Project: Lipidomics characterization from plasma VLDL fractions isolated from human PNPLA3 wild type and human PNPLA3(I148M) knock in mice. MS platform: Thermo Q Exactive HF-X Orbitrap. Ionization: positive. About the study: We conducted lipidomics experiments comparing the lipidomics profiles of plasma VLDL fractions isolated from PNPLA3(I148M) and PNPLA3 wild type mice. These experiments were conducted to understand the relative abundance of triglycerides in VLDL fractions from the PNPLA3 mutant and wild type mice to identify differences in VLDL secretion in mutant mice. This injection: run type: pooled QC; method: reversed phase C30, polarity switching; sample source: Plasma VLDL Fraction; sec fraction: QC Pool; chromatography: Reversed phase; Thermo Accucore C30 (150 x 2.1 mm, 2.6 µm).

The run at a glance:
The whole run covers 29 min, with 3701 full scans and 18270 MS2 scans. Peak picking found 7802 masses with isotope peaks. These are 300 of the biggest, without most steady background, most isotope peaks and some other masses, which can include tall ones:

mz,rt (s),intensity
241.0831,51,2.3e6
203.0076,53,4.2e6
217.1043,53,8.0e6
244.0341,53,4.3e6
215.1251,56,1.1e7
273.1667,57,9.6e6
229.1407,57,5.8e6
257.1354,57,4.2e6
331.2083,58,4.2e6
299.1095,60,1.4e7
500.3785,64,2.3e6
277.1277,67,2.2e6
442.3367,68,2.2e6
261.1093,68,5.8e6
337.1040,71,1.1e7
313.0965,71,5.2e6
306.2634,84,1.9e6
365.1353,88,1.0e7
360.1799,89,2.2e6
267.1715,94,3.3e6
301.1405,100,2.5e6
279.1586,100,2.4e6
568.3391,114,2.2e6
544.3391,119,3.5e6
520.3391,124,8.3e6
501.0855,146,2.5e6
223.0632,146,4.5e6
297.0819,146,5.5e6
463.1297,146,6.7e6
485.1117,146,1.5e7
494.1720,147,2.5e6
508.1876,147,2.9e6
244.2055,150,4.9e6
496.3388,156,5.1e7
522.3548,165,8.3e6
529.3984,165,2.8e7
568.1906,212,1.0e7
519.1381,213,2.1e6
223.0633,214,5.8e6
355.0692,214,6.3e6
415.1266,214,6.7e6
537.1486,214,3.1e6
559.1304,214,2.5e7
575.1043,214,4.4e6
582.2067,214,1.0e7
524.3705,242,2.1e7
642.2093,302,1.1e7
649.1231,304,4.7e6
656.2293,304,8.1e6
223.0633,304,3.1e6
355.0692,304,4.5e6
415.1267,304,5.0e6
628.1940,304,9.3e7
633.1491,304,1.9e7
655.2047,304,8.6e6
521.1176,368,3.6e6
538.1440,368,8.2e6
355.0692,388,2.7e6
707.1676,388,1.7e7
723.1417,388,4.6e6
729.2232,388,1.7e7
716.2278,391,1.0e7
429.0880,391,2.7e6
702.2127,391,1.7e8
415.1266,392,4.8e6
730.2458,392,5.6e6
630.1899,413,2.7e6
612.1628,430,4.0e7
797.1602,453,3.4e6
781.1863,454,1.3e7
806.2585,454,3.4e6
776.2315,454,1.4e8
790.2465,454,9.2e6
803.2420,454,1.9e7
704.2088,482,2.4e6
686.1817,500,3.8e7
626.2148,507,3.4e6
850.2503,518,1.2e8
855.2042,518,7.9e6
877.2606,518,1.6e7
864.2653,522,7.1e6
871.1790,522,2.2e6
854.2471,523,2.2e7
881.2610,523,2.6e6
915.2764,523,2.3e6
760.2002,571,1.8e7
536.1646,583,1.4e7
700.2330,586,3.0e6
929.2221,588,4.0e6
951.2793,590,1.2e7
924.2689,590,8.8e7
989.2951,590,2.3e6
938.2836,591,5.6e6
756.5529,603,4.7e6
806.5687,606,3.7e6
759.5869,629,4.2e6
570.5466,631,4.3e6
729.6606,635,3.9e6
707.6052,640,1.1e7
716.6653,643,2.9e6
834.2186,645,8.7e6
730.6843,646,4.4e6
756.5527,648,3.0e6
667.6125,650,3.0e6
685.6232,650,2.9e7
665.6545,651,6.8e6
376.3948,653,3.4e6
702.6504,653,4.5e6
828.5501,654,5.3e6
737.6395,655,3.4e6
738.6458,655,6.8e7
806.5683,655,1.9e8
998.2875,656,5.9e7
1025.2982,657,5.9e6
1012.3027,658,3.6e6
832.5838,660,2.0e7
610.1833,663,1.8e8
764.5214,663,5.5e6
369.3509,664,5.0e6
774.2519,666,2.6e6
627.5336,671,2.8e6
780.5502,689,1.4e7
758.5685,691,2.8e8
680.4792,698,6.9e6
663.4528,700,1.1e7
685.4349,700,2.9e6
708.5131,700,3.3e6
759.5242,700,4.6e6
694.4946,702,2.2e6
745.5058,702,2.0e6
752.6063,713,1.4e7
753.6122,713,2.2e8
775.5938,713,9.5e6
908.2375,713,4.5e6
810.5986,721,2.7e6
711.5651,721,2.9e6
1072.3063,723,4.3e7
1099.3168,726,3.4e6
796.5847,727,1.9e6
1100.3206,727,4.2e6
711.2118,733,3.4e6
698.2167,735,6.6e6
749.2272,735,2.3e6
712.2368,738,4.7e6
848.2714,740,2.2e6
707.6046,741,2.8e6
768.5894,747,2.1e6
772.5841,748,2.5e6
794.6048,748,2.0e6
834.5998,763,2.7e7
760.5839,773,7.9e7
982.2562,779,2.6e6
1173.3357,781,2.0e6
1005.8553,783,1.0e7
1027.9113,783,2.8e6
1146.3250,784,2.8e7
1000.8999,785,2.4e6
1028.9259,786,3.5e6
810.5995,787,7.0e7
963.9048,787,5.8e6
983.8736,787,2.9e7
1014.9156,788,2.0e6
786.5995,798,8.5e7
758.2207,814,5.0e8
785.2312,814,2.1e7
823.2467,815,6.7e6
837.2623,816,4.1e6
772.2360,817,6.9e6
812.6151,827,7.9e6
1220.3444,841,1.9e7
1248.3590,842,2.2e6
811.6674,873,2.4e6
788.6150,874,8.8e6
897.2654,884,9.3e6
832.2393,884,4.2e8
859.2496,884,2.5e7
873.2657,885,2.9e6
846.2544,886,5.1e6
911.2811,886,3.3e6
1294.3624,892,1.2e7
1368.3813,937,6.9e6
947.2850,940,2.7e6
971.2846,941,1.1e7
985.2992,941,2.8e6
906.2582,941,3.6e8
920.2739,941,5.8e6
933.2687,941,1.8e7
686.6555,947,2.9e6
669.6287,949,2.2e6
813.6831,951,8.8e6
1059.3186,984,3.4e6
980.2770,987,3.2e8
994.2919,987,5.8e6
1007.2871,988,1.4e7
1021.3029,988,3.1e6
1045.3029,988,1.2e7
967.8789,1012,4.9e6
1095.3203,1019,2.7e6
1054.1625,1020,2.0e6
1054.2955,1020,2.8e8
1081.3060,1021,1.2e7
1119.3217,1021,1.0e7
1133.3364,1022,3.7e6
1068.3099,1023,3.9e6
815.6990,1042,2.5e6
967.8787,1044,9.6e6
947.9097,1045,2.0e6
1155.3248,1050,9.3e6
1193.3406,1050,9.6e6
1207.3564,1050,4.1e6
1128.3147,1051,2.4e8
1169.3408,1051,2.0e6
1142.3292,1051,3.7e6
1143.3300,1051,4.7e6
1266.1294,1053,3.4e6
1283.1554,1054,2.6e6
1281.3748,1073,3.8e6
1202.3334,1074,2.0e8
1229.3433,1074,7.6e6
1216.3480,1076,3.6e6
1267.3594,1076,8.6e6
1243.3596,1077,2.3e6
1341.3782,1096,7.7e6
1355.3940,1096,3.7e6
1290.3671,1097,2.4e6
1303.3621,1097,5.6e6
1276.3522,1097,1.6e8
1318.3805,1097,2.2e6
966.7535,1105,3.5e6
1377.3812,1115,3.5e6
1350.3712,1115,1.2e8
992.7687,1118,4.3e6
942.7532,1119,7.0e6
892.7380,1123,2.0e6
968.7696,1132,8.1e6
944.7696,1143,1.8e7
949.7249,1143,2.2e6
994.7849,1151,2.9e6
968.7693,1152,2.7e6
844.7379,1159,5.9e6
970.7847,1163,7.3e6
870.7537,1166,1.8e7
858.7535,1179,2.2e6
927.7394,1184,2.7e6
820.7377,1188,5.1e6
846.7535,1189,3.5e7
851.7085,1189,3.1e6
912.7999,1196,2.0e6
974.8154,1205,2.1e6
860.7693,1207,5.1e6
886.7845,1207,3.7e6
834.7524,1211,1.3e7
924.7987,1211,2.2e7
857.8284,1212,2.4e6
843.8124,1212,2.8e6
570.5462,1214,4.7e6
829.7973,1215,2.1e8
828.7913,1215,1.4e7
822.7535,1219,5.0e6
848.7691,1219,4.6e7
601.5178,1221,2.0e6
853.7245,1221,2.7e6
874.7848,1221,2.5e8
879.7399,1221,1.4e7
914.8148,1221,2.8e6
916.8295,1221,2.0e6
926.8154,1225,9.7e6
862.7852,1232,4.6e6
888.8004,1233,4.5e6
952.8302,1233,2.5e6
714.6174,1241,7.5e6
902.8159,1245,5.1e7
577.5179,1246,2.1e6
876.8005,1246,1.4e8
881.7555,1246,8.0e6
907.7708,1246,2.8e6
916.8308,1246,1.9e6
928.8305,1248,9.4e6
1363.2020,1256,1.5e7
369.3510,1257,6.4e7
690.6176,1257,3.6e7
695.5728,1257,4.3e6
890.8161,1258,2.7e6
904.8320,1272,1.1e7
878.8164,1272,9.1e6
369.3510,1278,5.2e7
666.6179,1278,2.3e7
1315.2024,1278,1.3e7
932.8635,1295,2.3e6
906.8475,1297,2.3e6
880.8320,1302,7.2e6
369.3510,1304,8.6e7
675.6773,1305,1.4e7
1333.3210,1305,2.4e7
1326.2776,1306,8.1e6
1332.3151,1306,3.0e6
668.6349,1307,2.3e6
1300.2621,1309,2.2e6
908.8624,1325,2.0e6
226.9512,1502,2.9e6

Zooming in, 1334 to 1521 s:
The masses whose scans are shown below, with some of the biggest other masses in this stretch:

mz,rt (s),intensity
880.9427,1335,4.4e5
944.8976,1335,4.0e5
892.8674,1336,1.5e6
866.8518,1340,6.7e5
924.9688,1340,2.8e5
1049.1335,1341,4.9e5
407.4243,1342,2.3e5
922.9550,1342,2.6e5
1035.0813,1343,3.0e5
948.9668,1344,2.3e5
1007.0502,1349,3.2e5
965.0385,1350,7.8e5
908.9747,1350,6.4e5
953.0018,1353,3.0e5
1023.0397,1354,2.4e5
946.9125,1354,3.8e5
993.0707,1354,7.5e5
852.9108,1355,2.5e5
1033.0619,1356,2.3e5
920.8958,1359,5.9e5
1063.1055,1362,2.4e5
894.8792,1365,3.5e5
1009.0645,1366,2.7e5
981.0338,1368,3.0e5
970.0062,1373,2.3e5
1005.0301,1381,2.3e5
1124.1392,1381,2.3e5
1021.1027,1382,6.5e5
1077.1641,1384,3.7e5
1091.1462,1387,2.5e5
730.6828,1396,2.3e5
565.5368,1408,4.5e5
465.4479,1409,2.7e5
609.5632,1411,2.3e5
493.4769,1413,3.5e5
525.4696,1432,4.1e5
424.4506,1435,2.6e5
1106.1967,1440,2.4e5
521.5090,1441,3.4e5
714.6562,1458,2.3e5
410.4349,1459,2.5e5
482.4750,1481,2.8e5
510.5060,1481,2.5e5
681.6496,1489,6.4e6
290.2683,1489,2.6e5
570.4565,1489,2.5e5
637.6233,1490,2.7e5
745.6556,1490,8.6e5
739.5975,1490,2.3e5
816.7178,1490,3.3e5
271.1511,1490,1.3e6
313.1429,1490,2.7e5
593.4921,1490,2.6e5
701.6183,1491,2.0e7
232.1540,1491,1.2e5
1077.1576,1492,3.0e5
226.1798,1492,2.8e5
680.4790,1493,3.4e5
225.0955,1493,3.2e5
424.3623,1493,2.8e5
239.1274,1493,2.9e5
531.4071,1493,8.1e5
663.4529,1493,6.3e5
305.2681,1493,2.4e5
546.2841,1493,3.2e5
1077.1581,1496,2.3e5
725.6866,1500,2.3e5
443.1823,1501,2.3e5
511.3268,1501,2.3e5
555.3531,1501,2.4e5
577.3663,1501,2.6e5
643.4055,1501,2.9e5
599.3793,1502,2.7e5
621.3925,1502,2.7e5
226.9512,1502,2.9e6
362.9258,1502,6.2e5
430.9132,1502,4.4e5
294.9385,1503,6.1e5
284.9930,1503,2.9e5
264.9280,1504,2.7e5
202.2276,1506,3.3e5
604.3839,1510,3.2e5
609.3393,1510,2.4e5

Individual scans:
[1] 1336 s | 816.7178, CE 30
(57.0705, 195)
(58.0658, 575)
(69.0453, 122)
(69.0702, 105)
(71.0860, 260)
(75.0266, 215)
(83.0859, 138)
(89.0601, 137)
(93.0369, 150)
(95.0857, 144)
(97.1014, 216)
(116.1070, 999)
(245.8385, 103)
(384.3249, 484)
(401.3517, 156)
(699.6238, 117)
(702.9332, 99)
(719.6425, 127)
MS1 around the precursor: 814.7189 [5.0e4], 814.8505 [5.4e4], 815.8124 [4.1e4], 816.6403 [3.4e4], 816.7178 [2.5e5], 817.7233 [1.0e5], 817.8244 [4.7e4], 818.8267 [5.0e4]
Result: Fragments with one fitting formula: 116.1070 C6H14NO+, 97.1014 C7H13+, 95.0857 C7H11+, 89.0601 C4H9O2+, 83.0859 C6H11+, 71.0860 C5H11+, 69.0702 C5H9+. Formula: undetermined. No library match.

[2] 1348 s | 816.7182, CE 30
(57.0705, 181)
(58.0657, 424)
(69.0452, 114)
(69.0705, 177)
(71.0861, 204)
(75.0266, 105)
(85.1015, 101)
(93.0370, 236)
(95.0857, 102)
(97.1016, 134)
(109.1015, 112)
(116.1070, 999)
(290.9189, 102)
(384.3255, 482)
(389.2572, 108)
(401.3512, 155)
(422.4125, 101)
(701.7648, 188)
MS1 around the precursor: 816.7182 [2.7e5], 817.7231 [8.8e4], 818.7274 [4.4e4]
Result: Fragments with one fitting formula: 116.1070 C6H14NO+, 109.1015 C8H13+, 97.1016 C7H13+, 95.0857 C7H11+, 85.1015 C6H13+, 71.0861 C5H11+, 69.0705 C5H9+, 69.0452 C3H5N2+, 58.0657 C3H8N+. Formula: undetermined. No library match.

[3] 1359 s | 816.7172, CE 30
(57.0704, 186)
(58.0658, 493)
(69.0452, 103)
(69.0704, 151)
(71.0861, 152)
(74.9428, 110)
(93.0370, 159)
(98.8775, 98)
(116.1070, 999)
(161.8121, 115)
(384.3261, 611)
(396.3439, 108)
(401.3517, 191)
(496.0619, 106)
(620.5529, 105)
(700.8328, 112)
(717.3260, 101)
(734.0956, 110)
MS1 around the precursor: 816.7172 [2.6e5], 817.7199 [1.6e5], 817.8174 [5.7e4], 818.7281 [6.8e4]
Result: Fragments with one fitting formula: 116.1070 C6H14NO+, 71.0861 C5H11+, 69.0704 C5H9+, 69.0452 C3H5N2+, 57.0704 C4H9+. Formula: undetermined. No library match.

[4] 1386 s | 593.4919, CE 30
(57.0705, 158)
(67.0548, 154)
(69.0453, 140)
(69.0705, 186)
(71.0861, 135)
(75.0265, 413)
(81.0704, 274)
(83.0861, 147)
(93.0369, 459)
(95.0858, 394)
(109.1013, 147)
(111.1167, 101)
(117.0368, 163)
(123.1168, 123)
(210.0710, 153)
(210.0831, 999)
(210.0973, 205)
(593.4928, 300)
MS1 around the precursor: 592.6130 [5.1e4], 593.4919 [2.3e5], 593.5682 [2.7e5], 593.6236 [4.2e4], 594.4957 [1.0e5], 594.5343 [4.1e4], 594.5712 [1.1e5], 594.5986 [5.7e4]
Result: Fragments with one fitting formula: 123.1168 C9H15+, 111.1167 C8H15+, 109.1013 C8H13+, 95.0858 C7H11+, 83.0861 C6H11+, 81.0704 C6H9+, 69.0453 C3H5N2+, 67.0548 C5H7+. Formula: undetermined. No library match. The spectrum may be mixed.

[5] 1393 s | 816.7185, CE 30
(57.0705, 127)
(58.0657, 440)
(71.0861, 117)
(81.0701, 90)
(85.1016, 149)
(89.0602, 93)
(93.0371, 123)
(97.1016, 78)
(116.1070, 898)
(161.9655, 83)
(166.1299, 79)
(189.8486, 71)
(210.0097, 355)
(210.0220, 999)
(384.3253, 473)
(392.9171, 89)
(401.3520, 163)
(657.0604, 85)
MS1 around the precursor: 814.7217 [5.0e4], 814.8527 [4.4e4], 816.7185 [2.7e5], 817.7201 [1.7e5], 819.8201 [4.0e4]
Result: Fragments with one fitting formula: 116.1070 C6H14NO+, 97.1016 C7H13+, 89.0602 C4H9O2+, 85.1016 C6H13+, 81.0701 C6H9+, 71.0861 C5H11+, 58.0657 C3H8N+. Formula: undetermined. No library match.

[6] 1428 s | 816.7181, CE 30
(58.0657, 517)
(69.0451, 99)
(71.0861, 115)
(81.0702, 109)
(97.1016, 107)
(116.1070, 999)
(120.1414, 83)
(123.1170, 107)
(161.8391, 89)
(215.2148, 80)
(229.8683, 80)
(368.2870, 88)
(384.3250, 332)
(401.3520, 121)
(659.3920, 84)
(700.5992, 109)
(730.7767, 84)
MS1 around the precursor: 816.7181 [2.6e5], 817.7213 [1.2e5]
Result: Fragments with one fitting formula: 123.1170 C9H15+, 116.1070 C6H14NO+, 97.1016 C7H13+, 81.0702 C6H9+, 71.0861 C5H11+, 69.0451 C3H5N2+. Formula: undetermined. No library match.

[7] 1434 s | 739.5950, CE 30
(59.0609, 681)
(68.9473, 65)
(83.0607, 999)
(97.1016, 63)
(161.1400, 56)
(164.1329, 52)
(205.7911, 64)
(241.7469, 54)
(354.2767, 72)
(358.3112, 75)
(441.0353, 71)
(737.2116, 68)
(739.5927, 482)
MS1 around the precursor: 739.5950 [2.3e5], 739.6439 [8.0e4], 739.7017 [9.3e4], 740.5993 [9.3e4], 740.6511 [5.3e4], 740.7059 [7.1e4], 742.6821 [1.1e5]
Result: Fragments with one fitting formula: 161.1400 C6H17N4O+, 97.1016 C7H13+, 83.0607 C4H7N2+, 59.0609 C2H7N2+. Formula: undetermined. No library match.

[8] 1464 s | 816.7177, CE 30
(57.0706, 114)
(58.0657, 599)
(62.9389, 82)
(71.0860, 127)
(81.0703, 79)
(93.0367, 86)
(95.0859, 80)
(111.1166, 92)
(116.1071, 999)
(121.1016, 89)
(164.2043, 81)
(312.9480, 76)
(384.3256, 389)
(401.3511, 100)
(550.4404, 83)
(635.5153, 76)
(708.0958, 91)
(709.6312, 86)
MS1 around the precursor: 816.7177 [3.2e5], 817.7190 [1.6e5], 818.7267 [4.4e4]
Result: Fragments with one fitting formula: 121.1016 C9H13+, 116.1071 C6H14NO+, 111.1166 C8H15+, 95.0859 C7H11+, 81.0703 C6H9+, 71.0860 C5H11+. Formula: undetermined. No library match.

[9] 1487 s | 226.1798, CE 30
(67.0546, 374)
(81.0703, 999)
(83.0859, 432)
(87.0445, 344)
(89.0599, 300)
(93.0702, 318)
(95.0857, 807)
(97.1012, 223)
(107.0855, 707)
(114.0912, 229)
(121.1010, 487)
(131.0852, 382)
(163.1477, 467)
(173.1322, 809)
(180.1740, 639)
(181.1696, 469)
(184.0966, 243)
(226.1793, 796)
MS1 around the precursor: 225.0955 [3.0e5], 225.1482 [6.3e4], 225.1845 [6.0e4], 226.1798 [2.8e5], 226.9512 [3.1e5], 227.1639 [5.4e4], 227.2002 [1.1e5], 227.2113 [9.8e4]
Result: Composition C13H24NO2+; not identified further. (p = 0.98).
Peaks:
226.1793 precursor
180.1740 C12H22N+ (loss of CH2O2)
173.1322 C13H17+ (loss of 2 H2O + NH3)
163.1477 C12H19+ (loss of CH5NO2)
131.0852 C10H11+
121.1010 C9H13+ (loss of C4H11NO2)
114.0912 C6H12NO+ (loss of C7H12O)
107.0855 C8H11+ (loss of C5H13NO2)
97.1012 C7H13+ (loss of C6H11NO2)
95.0857 C7H11+ (loss of C6H13NO2)
93.0702 C7H9+ (loss of C6H15NO2)
87.0445 C4H7O2+ (loss of C9H17N)
83.0859 C6H11+ (loss of C7H13NO2)
81.0703 C6H9+ (loss of C7H15NO2)
67.0546 C5H7+ (loss of C8H17NO2)

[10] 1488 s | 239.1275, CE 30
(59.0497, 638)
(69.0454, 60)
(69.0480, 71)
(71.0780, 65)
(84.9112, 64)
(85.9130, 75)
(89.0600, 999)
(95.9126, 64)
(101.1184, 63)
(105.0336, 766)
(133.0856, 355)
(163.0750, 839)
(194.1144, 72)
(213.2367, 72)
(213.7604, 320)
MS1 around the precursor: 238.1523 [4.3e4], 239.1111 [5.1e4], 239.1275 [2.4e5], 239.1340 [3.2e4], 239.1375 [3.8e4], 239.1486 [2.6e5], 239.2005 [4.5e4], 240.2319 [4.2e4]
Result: Ion C13H19O4+, likely [M+H]+ of C13H18O4; structure open. (p = 0.92).
Peaks:
163.0750 C10H11O2+ (loss of C3H8O2)
133.0856 C6H13O3+ (loss of C7H6O)
105.0336 C7H5O+ (loss of C6H14O3)
89.0600 C4H9O2+ (loss of C9H10O2)
59.0497 C3H7O+ (loss of C10H12O3)
Possible structures for C13H18O4 [M+H]+ (probability):
14% 2-[2-(2-methoxyethoxy)ethoxy]-1-phenylethanone, COCCOCCOCC(=O)c1ccccc1
9% 1-(2-hydroxypropoxy)propan-2-yl benzoate, CC(O)COCC(C)OC(=O)c1ccccc1
77% other

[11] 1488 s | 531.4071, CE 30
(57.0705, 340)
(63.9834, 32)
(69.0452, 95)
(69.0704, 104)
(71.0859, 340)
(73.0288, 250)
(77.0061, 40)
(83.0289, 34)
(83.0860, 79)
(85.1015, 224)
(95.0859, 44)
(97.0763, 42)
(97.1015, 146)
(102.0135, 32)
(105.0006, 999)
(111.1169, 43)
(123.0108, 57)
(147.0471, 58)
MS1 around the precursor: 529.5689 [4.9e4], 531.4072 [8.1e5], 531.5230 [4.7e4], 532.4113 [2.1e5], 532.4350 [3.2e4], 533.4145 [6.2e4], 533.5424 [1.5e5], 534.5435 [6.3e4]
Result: Likely CCCCCCCCCCCCOC(=O)CCSCCC(=O)OCCCCCCC(O)CCCCC or a close isomer (C30H58O5S, [M+H]+). (p = 0.85).
Peaks:
147.0471 C6H11O2S+
123.0108 C3H7O3S+
111.1169 C8H15+
105.0006 C3H5O2S+
97.1015 C7H13+
95.0859 C7H11+
85.1015 C6H13+
83.0860 C6H11+
77.0061 C2H5OS+
73.0288 C3H5O2+
71.0859 C5H11+
69.0704 C5H9+
57.0705 C4H9+

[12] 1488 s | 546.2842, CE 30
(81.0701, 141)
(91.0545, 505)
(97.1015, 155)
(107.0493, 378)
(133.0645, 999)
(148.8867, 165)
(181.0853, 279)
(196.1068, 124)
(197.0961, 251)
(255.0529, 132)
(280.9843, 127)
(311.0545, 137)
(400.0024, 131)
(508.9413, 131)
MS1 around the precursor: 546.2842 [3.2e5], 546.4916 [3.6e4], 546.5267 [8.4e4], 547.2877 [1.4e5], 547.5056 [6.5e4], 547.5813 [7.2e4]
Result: Fragments with one fitting formula: 133.0645 C9H9O+, 107.0493 C7H7O+, 97.1015 C7H13+, 91.0545 C7H7+, 81.0701 C6H9+. Often a marker: 91.0545 (benzyl or tropylium); isomers are possible. Formula: undetermined. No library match.

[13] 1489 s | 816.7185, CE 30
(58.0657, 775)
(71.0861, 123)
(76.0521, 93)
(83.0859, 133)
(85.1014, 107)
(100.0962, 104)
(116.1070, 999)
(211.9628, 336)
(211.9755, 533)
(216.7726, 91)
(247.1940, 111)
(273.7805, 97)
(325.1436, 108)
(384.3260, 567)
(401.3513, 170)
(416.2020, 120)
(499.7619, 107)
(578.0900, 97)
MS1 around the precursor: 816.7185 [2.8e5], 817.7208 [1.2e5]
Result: Fragments with one fitting formula: 116.1070 C6H14NO+, 85.1014 C6H13+, 83.0859 C6H11+, 71.0861 C5H11+. Formula: undetermined. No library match.

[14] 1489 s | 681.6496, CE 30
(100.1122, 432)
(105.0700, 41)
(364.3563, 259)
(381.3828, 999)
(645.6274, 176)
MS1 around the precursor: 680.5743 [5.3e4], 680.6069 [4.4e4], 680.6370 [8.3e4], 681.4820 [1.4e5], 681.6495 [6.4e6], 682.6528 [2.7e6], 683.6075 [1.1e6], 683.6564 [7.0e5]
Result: Composition C42H85N2O4+; not identified further.

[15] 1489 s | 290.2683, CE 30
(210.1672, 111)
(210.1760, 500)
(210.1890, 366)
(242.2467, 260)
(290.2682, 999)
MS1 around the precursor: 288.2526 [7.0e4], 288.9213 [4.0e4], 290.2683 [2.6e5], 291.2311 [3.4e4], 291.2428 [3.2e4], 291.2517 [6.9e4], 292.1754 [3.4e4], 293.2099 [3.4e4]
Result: Ion formula probably C16H36NO3+. This scan alone may not settle the call.

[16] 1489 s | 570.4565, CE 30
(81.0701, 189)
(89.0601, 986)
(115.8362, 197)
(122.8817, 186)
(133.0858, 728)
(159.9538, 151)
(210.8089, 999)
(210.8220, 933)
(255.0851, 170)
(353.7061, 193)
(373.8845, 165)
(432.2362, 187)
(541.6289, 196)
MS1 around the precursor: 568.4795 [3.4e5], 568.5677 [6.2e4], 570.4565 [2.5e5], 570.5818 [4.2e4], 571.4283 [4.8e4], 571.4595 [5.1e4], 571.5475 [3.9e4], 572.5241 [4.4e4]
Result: Fragments with one fitting formula: 133.0858 C6H13O3+, 89.0601 C4H9O2+, 81.0701 C6H9+. Often a marker: 133.0858 (polyethylene glycol unit), 89.0601 (polyethylene glycol unit); isomers are possible. Formula: undetermined. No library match.

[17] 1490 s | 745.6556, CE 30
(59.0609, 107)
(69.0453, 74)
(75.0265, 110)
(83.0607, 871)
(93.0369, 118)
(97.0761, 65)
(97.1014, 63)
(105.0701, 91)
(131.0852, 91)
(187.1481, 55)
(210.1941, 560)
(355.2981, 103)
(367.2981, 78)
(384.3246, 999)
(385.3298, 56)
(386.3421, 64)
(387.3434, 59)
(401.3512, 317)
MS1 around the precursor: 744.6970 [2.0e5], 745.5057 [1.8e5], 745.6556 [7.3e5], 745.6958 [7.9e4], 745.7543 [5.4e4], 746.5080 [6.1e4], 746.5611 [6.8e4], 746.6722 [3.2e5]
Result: Fragments with one fitting formula: 131.0852 C10H11+, 105.0701 C8H9+, 97.1014 C7H13+, 97.0761 C5H9N2+, 83.0607 C4H7N2+, 69.0453 C3H5N2+, 59.0609 C2H7N2+. Formula: undetermined. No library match.

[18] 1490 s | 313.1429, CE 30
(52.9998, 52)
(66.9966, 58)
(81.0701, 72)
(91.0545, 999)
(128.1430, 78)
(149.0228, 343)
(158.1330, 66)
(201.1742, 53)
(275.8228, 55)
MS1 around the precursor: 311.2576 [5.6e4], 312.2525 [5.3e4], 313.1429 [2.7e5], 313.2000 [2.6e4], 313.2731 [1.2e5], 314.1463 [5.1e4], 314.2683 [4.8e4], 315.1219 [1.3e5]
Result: Benzyl butyl phthalate, CCCCOC(=O)c1ccccc1C(=O)OCc1ccccc1 or a close isomer (C19H20O4, [M+H]+). (p = 0.94).
Peaks:
149.0228 C8H5O3+ (loss of C11H16O)
91.0545 C7H7+
81.0701 C6H9+
Possible structures for C19H20O4 [M+H]+ (probability):
46% Benzyl butyl phthalate, CCCCOC(=O)c1ccccc1C(=O)OCc1ccccc1
54% other

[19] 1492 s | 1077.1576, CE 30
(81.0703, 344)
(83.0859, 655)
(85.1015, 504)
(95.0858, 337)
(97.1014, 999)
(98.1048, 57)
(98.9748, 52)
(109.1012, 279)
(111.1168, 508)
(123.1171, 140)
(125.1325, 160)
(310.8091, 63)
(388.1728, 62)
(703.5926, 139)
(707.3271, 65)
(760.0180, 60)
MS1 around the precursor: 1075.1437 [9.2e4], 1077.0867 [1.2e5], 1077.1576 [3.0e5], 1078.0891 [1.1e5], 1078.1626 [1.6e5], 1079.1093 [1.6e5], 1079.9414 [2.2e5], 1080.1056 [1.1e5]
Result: Fragments with one fitting formula: 125.1325 C9H17+, 123.1171 C9H15+, 111.1168 C8H15+, 109.1012 C8H13+, 97.1014 C7H13+, 95.0858 C7H11+, 85.1015 C6H13+, 83.0859 C6H11+, 81.0703 C6H9+. Formula: undetermined. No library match.

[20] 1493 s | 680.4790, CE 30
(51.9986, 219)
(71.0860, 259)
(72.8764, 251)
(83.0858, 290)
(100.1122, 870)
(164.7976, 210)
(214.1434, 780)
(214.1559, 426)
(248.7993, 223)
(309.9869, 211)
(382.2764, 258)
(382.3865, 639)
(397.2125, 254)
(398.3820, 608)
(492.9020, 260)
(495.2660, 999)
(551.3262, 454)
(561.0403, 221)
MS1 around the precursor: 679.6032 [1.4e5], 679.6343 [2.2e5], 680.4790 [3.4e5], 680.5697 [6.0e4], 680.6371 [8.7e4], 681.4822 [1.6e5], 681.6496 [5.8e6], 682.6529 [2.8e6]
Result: Ion formula probably C42H67NO4P+. This ion alone may not settle the call.

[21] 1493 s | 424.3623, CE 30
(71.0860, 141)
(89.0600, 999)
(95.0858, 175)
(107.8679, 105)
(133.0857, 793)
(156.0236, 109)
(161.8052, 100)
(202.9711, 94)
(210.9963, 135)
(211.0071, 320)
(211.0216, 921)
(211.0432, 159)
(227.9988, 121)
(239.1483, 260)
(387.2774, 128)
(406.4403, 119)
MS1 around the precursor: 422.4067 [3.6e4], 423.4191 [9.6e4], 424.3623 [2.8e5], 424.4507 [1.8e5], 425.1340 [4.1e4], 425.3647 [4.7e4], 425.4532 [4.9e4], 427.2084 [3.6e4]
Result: Ion formula probably C22H50NO6+. This spectrum alone may not be enough to confirm it. (p = 0.74).
Peaks:
239.1483 C10H23O6+ (loss of C12H27N)
95.0858 C7H11+
71.0860 C5H11+
Possible structures for C22H46O6 [M+NH4]+ (probability):
15% Laureth-5, CCCCCCCCCCCCOCCOCCOCCOCCOCCO
13% CCCCCCCCCCC(C)OCCOCCOCCOCCOCCO
6% CCCCCCCCCC(CC)OCCOCCOCCOCCOCCO
66% other

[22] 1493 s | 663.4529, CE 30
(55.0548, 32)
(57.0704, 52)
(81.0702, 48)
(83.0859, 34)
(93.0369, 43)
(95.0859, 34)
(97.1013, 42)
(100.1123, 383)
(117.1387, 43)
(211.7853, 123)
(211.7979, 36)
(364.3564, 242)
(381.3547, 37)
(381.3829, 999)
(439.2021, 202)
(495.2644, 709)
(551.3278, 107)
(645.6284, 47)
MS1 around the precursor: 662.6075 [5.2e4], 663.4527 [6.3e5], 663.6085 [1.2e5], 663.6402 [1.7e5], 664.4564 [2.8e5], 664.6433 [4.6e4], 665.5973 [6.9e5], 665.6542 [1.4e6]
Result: Ion C42H64O4P+, likely [M+H]+ of C42H63O4P; structure open.

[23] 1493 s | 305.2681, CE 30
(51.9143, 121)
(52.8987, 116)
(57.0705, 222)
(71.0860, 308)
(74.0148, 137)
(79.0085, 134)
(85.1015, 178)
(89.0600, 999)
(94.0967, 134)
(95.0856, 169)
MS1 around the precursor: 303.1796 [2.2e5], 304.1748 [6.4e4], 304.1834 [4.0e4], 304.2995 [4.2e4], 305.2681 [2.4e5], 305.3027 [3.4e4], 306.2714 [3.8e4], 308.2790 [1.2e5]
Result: [M+H]+ of C17H36O4; a weak lead is 2-[2-(2-undecoxyethoxy)ethoxy]ethanol, CCCCCCCCCCCOCCOCCOCCO or something close to it. (p = 0.52). Likely class: Organooxygen compounds.
Peaks:
95.0856 C7H11+
85.1015 C6H13+
71.0860 C5H11+
57.0705 C4H9+
Possible structures for C17H36O4 [M+H]+ (probability):
34% 2-[2-(2-undecoxyethoxy)ethoxy]ethanol, CCCCCCCCCCCOCCOCCOCCO
66% other

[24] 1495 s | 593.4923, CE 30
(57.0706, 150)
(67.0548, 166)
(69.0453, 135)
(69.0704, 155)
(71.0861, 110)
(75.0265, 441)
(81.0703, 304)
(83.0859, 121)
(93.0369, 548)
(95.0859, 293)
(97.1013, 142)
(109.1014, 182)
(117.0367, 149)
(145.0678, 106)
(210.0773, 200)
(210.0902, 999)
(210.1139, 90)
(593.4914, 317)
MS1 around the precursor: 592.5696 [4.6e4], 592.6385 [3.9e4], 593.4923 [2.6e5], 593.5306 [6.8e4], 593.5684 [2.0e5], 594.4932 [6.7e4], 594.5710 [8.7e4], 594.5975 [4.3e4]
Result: Fragments with one fitting formula: 109.1014 C8H13+, 97.1013 C7H13+, 95.0859 C7H11+, 83.0859 C6H11+, 81.0703 C6H9+, 71.0861 C5H11+, 69.0704 C5H9+. Formula: undetermined. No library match. The spectrum may be mixed.

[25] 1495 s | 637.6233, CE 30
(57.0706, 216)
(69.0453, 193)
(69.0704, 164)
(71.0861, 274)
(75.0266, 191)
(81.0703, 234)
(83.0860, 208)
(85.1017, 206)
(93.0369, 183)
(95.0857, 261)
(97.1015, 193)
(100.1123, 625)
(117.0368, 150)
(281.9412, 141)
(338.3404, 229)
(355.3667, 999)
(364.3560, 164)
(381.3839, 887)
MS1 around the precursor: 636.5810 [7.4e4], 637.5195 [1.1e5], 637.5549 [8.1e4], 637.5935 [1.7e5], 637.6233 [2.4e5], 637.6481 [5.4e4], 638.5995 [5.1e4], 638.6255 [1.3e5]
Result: Ion C40H81N2O3+, likely [M+H]+ of C40H80N2O3; structure open. (p = 0.77) The spectrum may be mixed.
Peaks:
381.3839 C24H49N2O+
100.1123 C6H14N+
97.1015 C7H13+
95.0857 C7H11+
85.1017 C6H13+
83.0860 C6H11+
81.0703 C6H9+
71.0861 C5H11+
69.0704 C5H9+
69.0453 C3H5N2+
57.0706 C4H9+

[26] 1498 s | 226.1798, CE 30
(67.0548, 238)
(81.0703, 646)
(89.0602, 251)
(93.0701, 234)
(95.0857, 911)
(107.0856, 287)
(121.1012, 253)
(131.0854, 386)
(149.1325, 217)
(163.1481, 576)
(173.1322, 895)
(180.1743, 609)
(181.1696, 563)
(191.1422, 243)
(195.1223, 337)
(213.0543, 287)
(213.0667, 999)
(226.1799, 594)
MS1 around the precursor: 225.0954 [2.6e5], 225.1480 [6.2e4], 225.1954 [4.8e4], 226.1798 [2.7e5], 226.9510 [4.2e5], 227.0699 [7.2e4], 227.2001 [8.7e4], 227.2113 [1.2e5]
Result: Composition C13H24NO2+; not identified further. (p = 0.98).
Peaks:
226.1799 precursor
180.1743 C12H22N+ (loss of CH2O2)
173.1322 C13H17+ (loss of 2 H2O + NH3)
163.1481 C12H19+ (loss of CH5NO2)
149.1325 C11H17+ (loss of C2H7NO2)
131.0854 C10H11+
121.1012 C9H13+ (loss of C4H11NO2)
107.0856 C8H11+ (loss of C5H13NO2)
95.0857 C7H11+ (loss of C6H13NO2)
93.0701 C7H9+ (loss of C6H15NO2)
81.0703 C6H9+ (loss of C7H15NO2)
67.0548 C5H7+ (loss of C8H17NO2)

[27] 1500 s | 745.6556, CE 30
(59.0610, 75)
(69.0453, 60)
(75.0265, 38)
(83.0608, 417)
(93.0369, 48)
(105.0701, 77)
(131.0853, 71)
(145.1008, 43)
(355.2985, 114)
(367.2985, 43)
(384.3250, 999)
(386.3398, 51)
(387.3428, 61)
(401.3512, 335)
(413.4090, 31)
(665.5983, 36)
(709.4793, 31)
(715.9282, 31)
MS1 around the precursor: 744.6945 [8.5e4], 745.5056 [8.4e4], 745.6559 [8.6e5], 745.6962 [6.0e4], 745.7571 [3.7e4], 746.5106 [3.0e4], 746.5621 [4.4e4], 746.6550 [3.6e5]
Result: Fragments with one fitting formula: 131.0853 C10H11+, 105.0701 C8H9+, 83.0608 C4H7N2+. Candidate ion formulas, none certain: C45H85N4O4+, score 0.09. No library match.

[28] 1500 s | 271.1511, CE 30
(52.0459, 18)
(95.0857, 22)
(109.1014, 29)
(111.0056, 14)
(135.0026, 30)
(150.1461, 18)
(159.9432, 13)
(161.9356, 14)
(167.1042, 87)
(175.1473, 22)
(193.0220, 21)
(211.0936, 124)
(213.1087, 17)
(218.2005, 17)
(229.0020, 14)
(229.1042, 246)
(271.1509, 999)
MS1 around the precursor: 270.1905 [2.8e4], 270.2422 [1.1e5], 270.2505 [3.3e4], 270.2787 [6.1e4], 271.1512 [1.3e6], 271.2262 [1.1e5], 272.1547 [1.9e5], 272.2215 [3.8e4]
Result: Mass differences fit C3H6 to 229.1042. Fragments with one fitting formula: 109.1014 C8H13+, 95.0857 C7H11+. Formula: undetermined. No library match.

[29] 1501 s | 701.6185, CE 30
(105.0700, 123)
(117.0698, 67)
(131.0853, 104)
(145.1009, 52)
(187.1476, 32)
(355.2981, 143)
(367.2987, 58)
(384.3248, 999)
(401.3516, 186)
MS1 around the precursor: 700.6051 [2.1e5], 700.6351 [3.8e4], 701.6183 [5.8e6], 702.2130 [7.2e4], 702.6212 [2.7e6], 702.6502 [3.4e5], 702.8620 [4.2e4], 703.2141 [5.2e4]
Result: Ion formula probably C44H81N2O4+. (p = 0.67). Likely class: Fatty Acyls.
Peaks:
145.1009 C11H13+
131.0853 C10H11+
117.0698 C9H9+
105.0700 C8H9+
Possible structures for C44H80N2O4 [M+H]+ (probability):
51% CCCCCCC(O)CCCCCCCCCCC(=O)NCc1cccc(CNC(=O)CCCCCCCCCCC(O)CCCCCC)c1
49% other

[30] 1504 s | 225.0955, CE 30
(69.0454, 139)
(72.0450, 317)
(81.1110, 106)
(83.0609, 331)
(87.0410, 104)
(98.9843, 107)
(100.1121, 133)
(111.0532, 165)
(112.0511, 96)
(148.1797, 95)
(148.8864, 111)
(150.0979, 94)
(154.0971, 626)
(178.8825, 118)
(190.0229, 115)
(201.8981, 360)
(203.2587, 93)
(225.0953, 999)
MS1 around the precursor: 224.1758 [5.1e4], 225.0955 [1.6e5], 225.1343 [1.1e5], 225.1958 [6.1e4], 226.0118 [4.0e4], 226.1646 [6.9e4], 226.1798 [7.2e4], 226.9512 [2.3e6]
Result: Fragments with one fitting formula: 112.0511 C4H6N3O+, 83.0609 C4H7N2+, 72.0450 C3H6NO+. Formula: undetermined. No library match. The spectrum may be mixed.

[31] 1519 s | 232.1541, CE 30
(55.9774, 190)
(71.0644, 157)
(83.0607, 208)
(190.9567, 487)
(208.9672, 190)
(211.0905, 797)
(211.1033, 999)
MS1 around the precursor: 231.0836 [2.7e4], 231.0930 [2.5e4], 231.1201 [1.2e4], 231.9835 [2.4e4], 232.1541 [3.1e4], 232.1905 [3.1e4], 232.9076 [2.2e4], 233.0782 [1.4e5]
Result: Ion formula probably C11H22NO4+. Some main peaks are unassigned, so the spectrum may be mixed. The spectrum may be mixed.

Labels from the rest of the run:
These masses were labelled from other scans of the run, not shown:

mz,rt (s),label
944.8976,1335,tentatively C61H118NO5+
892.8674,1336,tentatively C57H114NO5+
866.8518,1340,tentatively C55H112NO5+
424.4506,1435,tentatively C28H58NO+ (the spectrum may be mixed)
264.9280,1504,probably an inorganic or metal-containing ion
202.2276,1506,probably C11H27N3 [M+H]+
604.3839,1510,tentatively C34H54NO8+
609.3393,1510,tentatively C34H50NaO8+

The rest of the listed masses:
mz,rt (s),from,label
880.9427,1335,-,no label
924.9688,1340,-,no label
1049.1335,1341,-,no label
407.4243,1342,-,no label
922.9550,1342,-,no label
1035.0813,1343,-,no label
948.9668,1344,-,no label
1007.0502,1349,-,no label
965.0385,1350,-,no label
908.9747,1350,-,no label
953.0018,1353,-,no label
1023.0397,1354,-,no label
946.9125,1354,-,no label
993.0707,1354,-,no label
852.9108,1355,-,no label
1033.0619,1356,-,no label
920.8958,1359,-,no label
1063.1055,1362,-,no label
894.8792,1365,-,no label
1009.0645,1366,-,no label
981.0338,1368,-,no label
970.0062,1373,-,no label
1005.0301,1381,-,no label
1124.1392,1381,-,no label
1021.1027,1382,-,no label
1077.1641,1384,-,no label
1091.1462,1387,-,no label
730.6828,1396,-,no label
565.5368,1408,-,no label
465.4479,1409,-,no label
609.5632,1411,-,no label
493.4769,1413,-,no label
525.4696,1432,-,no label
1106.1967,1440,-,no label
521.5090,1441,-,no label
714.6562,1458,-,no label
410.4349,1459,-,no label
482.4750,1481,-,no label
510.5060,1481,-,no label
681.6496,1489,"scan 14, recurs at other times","probably C42H85N2O4+ (perhaps background, or a peak's tail)"
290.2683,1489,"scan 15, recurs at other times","tentatively C16H36NO3+ (perhaps background, or a peak's tail)"
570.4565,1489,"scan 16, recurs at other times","no label (perhaps background, or a peak's tail)"
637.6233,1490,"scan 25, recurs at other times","probably C40H80N2O3 [M+H]+ (the spectrum may be mixed) (perhaps background, or a peak's tail)"
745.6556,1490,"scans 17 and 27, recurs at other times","no label (perhaps background, or a peak's tail)"
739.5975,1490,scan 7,no label
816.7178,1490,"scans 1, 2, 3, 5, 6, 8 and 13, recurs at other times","no label (perhaps background, or a peak's tail)"
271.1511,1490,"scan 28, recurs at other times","no label (perhaps background, or a peak's tail)"
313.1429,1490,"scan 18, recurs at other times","Benzyl butyl phthalate or an isomer, C19H20O4 [M+H]+, usually a lab contaminant (perhaps background, or a peak's tail)"
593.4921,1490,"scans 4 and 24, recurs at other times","no label (perhaps background, or a peak's tail)"
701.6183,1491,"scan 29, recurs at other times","tentatively C44H81N2O4+ (perhaps background, or a peak's tail)"
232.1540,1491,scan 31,tentatively C11H22NO4+ (the spectrum may be mixed)
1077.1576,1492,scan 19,no label
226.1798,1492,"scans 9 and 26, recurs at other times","C13H24NO2+ (perhaps background, or a peak's tail)"
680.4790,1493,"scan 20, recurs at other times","tentatively C42H67NO4P+ (perhaps background, or a peak's tail)"
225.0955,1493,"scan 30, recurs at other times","no label (perhaps background, or a peak's tail)"
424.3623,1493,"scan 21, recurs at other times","tentatively C22H50NO6+ (perhaps background, or a peak's tail)"
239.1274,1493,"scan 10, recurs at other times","probably C13H18O4 [M+H]+ (perhaps background, or a peak's tail)"
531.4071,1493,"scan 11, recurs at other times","likely CCCCCCCCCCCCOC(=O)CCSCCC(=O)OCCCCCCC(O)CCCCC or an isomer, C30H58O5S [M+H]+, usually a lab contaminant (perhaps background, or a peak's tail)"
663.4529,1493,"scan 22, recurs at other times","probably C42H63O4P [M+H]+ (perhaps background, or a peak's tail)"
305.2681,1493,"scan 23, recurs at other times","tentatively 2-[2-(2-undecoxyethoxy)ethoxy]ethanol or an isomer, C17H36O4 [M+H]+, usually a lab contaminant (perhaps background, or a peak's tail)"
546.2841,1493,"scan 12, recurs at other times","no label (perhaps background, or a peak's tail)"
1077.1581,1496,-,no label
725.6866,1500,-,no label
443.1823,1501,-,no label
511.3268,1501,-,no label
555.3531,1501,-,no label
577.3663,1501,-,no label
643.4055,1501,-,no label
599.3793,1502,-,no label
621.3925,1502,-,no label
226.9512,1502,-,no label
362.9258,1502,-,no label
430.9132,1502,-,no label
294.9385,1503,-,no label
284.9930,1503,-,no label